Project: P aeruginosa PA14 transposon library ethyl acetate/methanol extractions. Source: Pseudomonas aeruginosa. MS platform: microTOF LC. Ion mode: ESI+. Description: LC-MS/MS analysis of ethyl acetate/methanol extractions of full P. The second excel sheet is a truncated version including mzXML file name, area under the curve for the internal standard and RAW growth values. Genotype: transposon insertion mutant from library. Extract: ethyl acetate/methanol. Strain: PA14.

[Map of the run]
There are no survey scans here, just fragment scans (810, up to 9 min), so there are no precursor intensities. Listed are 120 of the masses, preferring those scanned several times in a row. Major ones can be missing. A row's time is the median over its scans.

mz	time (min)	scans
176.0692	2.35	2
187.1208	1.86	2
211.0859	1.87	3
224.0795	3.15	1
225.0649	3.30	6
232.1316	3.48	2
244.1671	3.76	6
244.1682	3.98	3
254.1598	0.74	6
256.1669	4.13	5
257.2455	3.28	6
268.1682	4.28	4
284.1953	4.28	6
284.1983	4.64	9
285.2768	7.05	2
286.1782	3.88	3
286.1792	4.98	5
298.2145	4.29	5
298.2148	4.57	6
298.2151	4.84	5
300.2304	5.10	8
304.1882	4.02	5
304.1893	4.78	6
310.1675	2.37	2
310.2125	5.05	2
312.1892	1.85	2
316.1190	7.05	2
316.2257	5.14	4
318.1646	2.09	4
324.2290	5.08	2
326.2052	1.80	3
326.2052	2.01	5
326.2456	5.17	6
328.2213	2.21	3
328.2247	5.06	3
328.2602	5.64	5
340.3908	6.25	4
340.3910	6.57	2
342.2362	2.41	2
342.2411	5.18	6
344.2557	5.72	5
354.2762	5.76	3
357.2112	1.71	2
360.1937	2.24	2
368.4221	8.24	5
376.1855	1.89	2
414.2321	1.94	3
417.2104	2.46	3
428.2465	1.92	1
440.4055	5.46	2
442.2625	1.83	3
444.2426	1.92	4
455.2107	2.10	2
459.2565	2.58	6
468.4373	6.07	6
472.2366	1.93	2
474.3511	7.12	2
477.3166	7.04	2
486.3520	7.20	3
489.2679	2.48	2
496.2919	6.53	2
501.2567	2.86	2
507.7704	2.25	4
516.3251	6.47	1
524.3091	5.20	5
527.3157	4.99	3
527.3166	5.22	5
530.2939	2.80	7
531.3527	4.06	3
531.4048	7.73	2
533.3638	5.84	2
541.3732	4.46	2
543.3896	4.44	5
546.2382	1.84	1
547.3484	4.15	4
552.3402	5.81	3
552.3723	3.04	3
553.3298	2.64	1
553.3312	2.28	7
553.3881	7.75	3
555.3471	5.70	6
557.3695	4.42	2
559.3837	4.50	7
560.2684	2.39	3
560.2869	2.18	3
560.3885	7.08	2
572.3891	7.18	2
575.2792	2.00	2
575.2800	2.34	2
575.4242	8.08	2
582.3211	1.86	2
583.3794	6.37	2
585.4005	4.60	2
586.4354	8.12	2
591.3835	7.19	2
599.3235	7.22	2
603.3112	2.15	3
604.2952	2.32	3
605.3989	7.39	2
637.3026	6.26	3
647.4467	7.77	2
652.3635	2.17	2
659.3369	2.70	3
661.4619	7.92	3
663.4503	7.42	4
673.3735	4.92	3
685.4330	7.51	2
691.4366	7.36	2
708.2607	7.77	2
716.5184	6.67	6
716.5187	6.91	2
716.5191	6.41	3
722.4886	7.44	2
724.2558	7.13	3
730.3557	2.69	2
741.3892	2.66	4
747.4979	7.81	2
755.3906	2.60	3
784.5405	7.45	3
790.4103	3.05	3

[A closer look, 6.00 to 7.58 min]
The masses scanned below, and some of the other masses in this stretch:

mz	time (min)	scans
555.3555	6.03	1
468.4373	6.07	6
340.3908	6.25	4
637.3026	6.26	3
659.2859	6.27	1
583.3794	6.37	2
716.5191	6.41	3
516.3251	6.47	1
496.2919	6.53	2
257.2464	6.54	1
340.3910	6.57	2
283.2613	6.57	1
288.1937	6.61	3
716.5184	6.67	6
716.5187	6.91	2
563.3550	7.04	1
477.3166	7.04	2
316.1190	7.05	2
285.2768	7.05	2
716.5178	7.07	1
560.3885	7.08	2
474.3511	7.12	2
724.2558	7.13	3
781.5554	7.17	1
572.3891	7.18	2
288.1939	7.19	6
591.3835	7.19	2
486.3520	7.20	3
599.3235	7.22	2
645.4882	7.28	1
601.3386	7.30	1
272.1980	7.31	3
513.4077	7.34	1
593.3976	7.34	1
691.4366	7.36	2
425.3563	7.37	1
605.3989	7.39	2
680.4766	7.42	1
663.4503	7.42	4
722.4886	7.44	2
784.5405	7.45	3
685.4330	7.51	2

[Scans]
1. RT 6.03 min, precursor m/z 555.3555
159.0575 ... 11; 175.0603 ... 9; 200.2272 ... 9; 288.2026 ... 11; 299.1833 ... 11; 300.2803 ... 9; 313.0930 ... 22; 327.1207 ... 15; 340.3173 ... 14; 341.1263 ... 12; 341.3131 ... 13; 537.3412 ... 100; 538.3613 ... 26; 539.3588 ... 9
[M+Na]+ of C28H52O9; a weak lead is CCCCCCCCCC(CC(=O)O)OC(=O)CC(CCCCCCC)OC1OC(C)C(O)C(O)C1O or something close to it. A better scan would help confirm this.
Possible structures for C28H52O9 [M+Na]+ (probability): CCCCCCCCCC(CC(=O)O)OC(=O)CC(CCCCCCC)OC1OC(C)C(O)C(O)C1O (0.34); CCCCCCCCCC(CC(=O)OC(CCCCCCC)CC(=O)O)OC1OC(C)C(O)C(O)C1O (0.11); something else (0.55)
Fragment ions: m/z 537.3412 C28H50NaO8+ (loss of H2O); m/z 313.0930 C12H18NaO8+; m/z 175.0603 C7H11O5+

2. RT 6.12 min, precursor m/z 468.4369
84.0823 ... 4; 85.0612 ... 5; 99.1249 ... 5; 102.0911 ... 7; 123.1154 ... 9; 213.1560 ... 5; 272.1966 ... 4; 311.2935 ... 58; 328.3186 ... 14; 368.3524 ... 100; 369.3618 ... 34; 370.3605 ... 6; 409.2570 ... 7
Likely CCCCCCCCCCCCCCCCCC(=O)OCCN1C(C)(C)CC(O)CC1(C)C or a close isomer (C29H57NO3, [M+H]+). Likely class: Fatty Acyls.
Fragment ions: m/z 368.3524 C23H46NO2+ (loss of C6H12O); m/z 328.3186 C20H42NO2+ (loss of C9H16O); m/z 311.2935 C20H39O2+ (loss of C9H19NO); m/z 123.1154 C9H15+; m/z 102.0911 C5H12NO+; m/z 84.0823 C5H10N+

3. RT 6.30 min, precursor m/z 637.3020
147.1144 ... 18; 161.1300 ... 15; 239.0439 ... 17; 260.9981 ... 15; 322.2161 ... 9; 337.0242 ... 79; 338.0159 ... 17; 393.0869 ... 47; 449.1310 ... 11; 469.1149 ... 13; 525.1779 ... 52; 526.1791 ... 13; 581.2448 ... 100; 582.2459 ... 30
Ion formula probably C33H51O8P2+.
Possible structures for C33H50O8P2 [M+H]+ (probability): CC(C)(C)c1ccc(OP2(=O)OCC3(CO2)COP(=O)(Oc2ccc(C(C)(C)C)cc2C(C)(C)C)OC3)c(C(C)(C)C)c1 (0.47); something else (0.53)
Fragment ions: m/z 581.2448 C29H43O8P2+ (loss of C4H8); m/z 525.1779 C25H35O8P2+ (loss of C8H16); m/z 469.1149 C21H27O8P2+ (loss of C12H24); m/z 393.0869 C15H23O8P2+

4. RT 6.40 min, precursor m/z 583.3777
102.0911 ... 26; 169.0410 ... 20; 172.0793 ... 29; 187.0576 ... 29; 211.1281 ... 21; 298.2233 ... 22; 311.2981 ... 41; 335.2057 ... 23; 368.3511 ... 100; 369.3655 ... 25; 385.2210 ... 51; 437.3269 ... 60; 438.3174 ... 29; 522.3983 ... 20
Ion formula probably C30H56NaO9+. A better scan would help confirm this.

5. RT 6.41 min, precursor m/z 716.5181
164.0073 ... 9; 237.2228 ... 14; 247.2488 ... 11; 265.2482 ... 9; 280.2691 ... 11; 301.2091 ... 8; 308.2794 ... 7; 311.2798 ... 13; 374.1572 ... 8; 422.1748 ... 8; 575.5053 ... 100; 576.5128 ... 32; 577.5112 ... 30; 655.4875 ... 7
Likely the lipid PE 34:2 (C39H74NO8P, [M+H]+).
Fragment ions: m/z 575.5053 C37H67O4+ (loss of C2H8NO4P); m/z 237.2228 C16H29O+

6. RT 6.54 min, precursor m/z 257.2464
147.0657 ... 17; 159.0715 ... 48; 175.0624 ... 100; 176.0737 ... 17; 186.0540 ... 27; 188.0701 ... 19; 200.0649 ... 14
Ion formula probably C16H33O2+. A better scan would help confirm this. Some main peaks are unassigned, so the spectrum may be mixed.

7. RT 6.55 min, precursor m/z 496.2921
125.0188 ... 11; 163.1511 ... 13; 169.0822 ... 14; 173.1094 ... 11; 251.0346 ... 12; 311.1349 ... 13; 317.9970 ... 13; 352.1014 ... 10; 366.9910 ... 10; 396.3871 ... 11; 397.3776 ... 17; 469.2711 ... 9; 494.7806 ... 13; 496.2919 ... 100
Ion formula probably C28H44NNaO3P+. This ion alone may not settle the call.

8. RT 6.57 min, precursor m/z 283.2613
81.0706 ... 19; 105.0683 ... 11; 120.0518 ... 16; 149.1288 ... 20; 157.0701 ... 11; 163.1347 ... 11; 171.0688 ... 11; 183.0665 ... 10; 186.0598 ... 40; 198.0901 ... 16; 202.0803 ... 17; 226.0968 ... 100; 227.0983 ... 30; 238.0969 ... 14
Ion formula probably C18H35O2+. A better scan would help confirm this. Some main peaks are unassigned, so the spectrum may be mixed.

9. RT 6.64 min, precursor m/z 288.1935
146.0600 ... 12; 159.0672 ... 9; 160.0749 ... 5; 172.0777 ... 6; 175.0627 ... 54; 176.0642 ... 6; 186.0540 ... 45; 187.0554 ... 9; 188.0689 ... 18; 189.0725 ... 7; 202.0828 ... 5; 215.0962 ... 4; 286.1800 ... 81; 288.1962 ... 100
Ion formula probably C18H26NO2+.

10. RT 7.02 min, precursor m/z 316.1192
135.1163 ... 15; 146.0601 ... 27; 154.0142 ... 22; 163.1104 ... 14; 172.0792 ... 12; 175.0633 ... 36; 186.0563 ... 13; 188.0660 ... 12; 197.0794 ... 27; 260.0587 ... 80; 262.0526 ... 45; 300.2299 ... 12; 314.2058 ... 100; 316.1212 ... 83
Ion formula probably C17H19ClN3O+.

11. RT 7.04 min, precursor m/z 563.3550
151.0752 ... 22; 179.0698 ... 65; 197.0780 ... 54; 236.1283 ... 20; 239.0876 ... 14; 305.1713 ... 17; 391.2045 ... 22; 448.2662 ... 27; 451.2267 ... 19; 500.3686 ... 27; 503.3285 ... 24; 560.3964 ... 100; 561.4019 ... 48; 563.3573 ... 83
Ion formula probably C30H52NaO8+.
Fragment ions: m/z 563.3573 C30H52NaO8+ (precursor); m/z 503.3285 C28H48NaO6+ (loss of C2H4O2); m/z 451.2267 C22H36NaO8+ (loss of C8H16); m/z 391.2045 C20H32NaO6+ (loss of C10H20O2); m/z 197.0780 C8H14NaO4+; m/z 151.0752 C9H11O2+

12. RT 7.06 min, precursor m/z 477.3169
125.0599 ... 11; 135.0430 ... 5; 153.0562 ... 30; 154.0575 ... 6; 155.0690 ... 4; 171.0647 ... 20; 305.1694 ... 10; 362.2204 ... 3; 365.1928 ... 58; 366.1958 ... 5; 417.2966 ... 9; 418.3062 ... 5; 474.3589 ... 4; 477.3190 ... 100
C26H46NaO6+; most likely C26H46O6 as [M+Na]+. No structure assigned.
Possible structures for C26H46O6 [M+Na]+ (probability): CCCCC(CC)COC(=O)C1CCC(OC(C)=O)CC1C(=O)OCC(CC)CCCC (in silico) (0.06); CCCCC(CC)COC(=O)C1CC(OC(C)=O)CC(C(=O)OCC(CC)CCCC)C1 (in silico) (0.04); something else (0.90)
Fragment ions: m/z 477.3190 C26H46NaO6+ (precursor); m/z 417.2966 C24H42NaO4+ (loss of C2H4O2); m/z 365.1928 C18H30NaO6+ (loss of C8H16); m/z 305.1694 C16H26NaO4+ (loss of C10H20O2); m/z 153.0562 C8H9O3+; m/z 125.0599 C7H9O2+

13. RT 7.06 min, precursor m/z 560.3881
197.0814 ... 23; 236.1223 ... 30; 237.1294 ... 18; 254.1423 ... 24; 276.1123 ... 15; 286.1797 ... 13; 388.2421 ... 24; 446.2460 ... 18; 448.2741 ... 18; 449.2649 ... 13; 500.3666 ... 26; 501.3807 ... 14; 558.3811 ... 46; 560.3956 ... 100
Ion formula probably C31H55NNaO6+. A better scan would help confirm this.
Fragment ions: m/z 560.3956 C31H55NNaO6+ (precursor); m/z 500.3666 C29H51NNaO4+ (loss of C2H4O2); m/z 446.2460 C23H37NNaO6+ (loss of C8H18); m/z 388.2421 C21H35NNaO4+ (loss of C10H20O2); m/z 237.1294 C17H17O+; m/z 197.0814 C10H13O4+

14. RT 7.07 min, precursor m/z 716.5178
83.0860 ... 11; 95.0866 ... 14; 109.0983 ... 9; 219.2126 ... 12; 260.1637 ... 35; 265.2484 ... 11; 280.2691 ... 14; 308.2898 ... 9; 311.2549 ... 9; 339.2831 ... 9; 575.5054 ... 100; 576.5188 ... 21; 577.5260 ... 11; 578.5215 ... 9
Likely the lipid PE 34:2 (C39H74NO8P, [M+H]+).
Fragment ions: m/z 575.5054 C37H67O4+ (loss of C2H8NO4P); m/z 311.2549 C19H35O3+; m/z 260.1637 C16H22NO2+; m/z 219.2126 C16H27+; m/z 95.0866 C7H11+; m/z 83.0860 C6H11+

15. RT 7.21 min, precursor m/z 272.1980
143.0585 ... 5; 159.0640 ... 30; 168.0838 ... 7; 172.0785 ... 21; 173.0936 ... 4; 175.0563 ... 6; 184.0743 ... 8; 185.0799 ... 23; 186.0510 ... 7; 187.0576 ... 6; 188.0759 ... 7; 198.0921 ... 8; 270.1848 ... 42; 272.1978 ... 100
Ion formula probably C18H26NO+.

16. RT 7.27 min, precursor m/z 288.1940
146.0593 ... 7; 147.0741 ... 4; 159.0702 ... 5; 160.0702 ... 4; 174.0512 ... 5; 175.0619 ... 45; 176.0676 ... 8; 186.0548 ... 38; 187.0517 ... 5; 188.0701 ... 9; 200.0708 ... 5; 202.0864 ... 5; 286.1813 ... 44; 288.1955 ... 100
Ion formula probably C18H26NO2+. A better scan would help confirm this.

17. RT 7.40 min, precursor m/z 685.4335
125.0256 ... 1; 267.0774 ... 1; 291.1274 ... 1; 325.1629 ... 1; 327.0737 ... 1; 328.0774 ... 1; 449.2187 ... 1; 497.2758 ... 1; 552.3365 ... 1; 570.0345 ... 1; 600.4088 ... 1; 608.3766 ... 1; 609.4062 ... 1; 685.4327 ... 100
Ion formula probably C42H63NaO4P+. This ion alone may not settle the call.
Fragment ions: m/z 685.4327 C42H63NaO4P+ (precursor); m/z 327.0737 C16H17NaO4P+

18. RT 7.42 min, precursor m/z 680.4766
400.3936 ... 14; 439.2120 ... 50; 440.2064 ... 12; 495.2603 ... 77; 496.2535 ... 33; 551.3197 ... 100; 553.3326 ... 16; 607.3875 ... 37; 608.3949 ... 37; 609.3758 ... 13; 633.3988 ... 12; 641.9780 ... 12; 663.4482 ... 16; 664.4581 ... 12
Ion formula probably C42H67NO4P+. A better scan would help confirm this.

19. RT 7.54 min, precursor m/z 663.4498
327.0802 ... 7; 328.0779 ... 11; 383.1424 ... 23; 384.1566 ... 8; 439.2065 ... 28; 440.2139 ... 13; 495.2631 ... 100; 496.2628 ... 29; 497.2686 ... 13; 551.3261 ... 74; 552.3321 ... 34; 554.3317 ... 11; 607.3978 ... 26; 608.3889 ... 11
[M+H]+ of C42H63O4P, probably Tris(2,4-di-tert-butylphenyl)phosphate, CC(C)(C)c1ccc(OP(=O)(Oc2ccc(C(C)(C)C)cc2C(C)(C)C)Oc2ccc(C(C)(C)C)cc2C(C)(C)C)c(C(C)(C)C)c1. Likely class: Organic phosphoric acids and derivatives.
Possible structures for C42H63O4P [M+H]+ (probability): Tris(2,4-di-tert-butylphenyl)phosphate, CC(C)(C)c1ccc(OP(=O)(Oc2ccc(C(C)(C)C)cc2C(C)(C)C)Oc2ccc(C(C)(C)C)cc2C(C)(C)C)c(C(C)(C)C)c1 (0.80); something else (0.20)
Fragment ions: m/z 607.3978 C38H56O4P+ (loss of C4H8); m/z 551.3261 C34H48O4P+ (loss of C8H16); m/z 495.2631 C30H40O4P+ (loss of C12H24); m/z 439.2065 C26H32O4P+; m/z 383.1424 C22H24O4P+

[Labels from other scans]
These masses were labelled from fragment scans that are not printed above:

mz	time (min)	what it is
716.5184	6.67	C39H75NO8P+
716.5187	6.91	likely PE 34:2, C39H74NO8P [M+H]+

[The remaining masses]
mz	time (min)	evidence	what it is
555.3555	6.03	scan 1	tentatively CCCCCCCCCC(CC(=O)O)OC(=O)CC(CCCCCCC)OC1OC(C)C(O)C(O)C1O or an isomer, C28H52O9 [M+Na]+
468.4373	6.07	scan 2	likely CCCCCCCCCCCCCCCCCC(=O)OCCN1C(C)(C)CC(O)CC1(C)C or an isomer, C29H57NO3 [M+H]+, usually a lab contaminant
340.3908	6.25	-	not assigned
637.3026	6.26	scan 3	tentatively C33H51O8P2+
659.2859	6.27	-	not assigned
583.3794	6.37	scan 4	tentatively C30H56NaO9+
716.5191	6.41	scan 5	likely PE 34:2, C39H74NO8P [M+H]+
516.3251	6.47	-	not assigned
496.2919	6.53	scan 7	tentatively C28H44NNaO3P+
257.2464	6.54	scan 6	tentatively C16H33O2+ (the spectrum may be mixed)
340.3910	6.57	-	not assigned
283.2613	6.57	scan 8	tentatively C18H35O2+ (the spectrum may be mixed)
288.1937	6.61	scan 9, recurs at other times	tentatively C18H26NO2+ (perhaps background, or a peak's tail)
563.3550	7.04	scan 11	tentatively C30H52NaO8+
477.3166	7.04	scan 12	probably C26H46O6 [M+Na]+
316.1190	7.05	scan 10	tentatively C17H19ClN3O+
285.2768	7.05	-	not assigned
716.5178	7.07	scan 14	likely PE 34:2, C39H74NO8P [M+H]+
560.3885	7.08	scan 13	tentatively C31H55NNaO6+
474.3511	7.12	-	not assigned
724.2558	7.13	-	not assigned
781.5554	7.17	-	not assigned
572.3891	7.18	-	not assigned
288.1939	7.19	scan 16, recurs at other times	tentatively C18H26NO2+ (perhaps background, or a peak's tail)
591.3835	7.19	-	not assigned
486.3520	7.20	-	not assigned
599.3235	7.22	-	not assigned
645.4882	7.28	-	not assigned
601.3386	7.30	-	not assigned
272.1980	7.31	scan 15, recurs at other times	tentatively C18H26NO+ (perhaps background, or a peak's tail)
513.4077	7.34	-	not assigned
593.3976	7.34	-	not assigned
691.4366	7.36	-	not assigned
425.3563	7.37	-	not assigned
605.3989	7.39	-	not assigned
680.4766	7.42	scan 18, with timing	probably [M+NH4]+ of the molecule that gives 663.4503 (likely Tris(2,4-di-tert-butylphenyl)phosphate), usually a lab contaminant
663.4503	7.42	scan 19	likely Tris(2,4-di-tert-butylphenyl)phosphate, C42H63O4P [M+H]+, usually a lab contaminant
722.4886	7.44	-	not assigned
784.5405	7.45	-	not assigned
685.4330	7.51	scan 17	tentatively C42H63NaO4P+

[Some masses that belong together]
- At 7.42 min, 2 masses probably come from one molecule, likely Tris(2,4-di-tert-butylphenyl)phosphate (C42H63O4P), usually a lab contaminant: 663.4503 [M+H]+ and 680.4766 [M+NH4]+.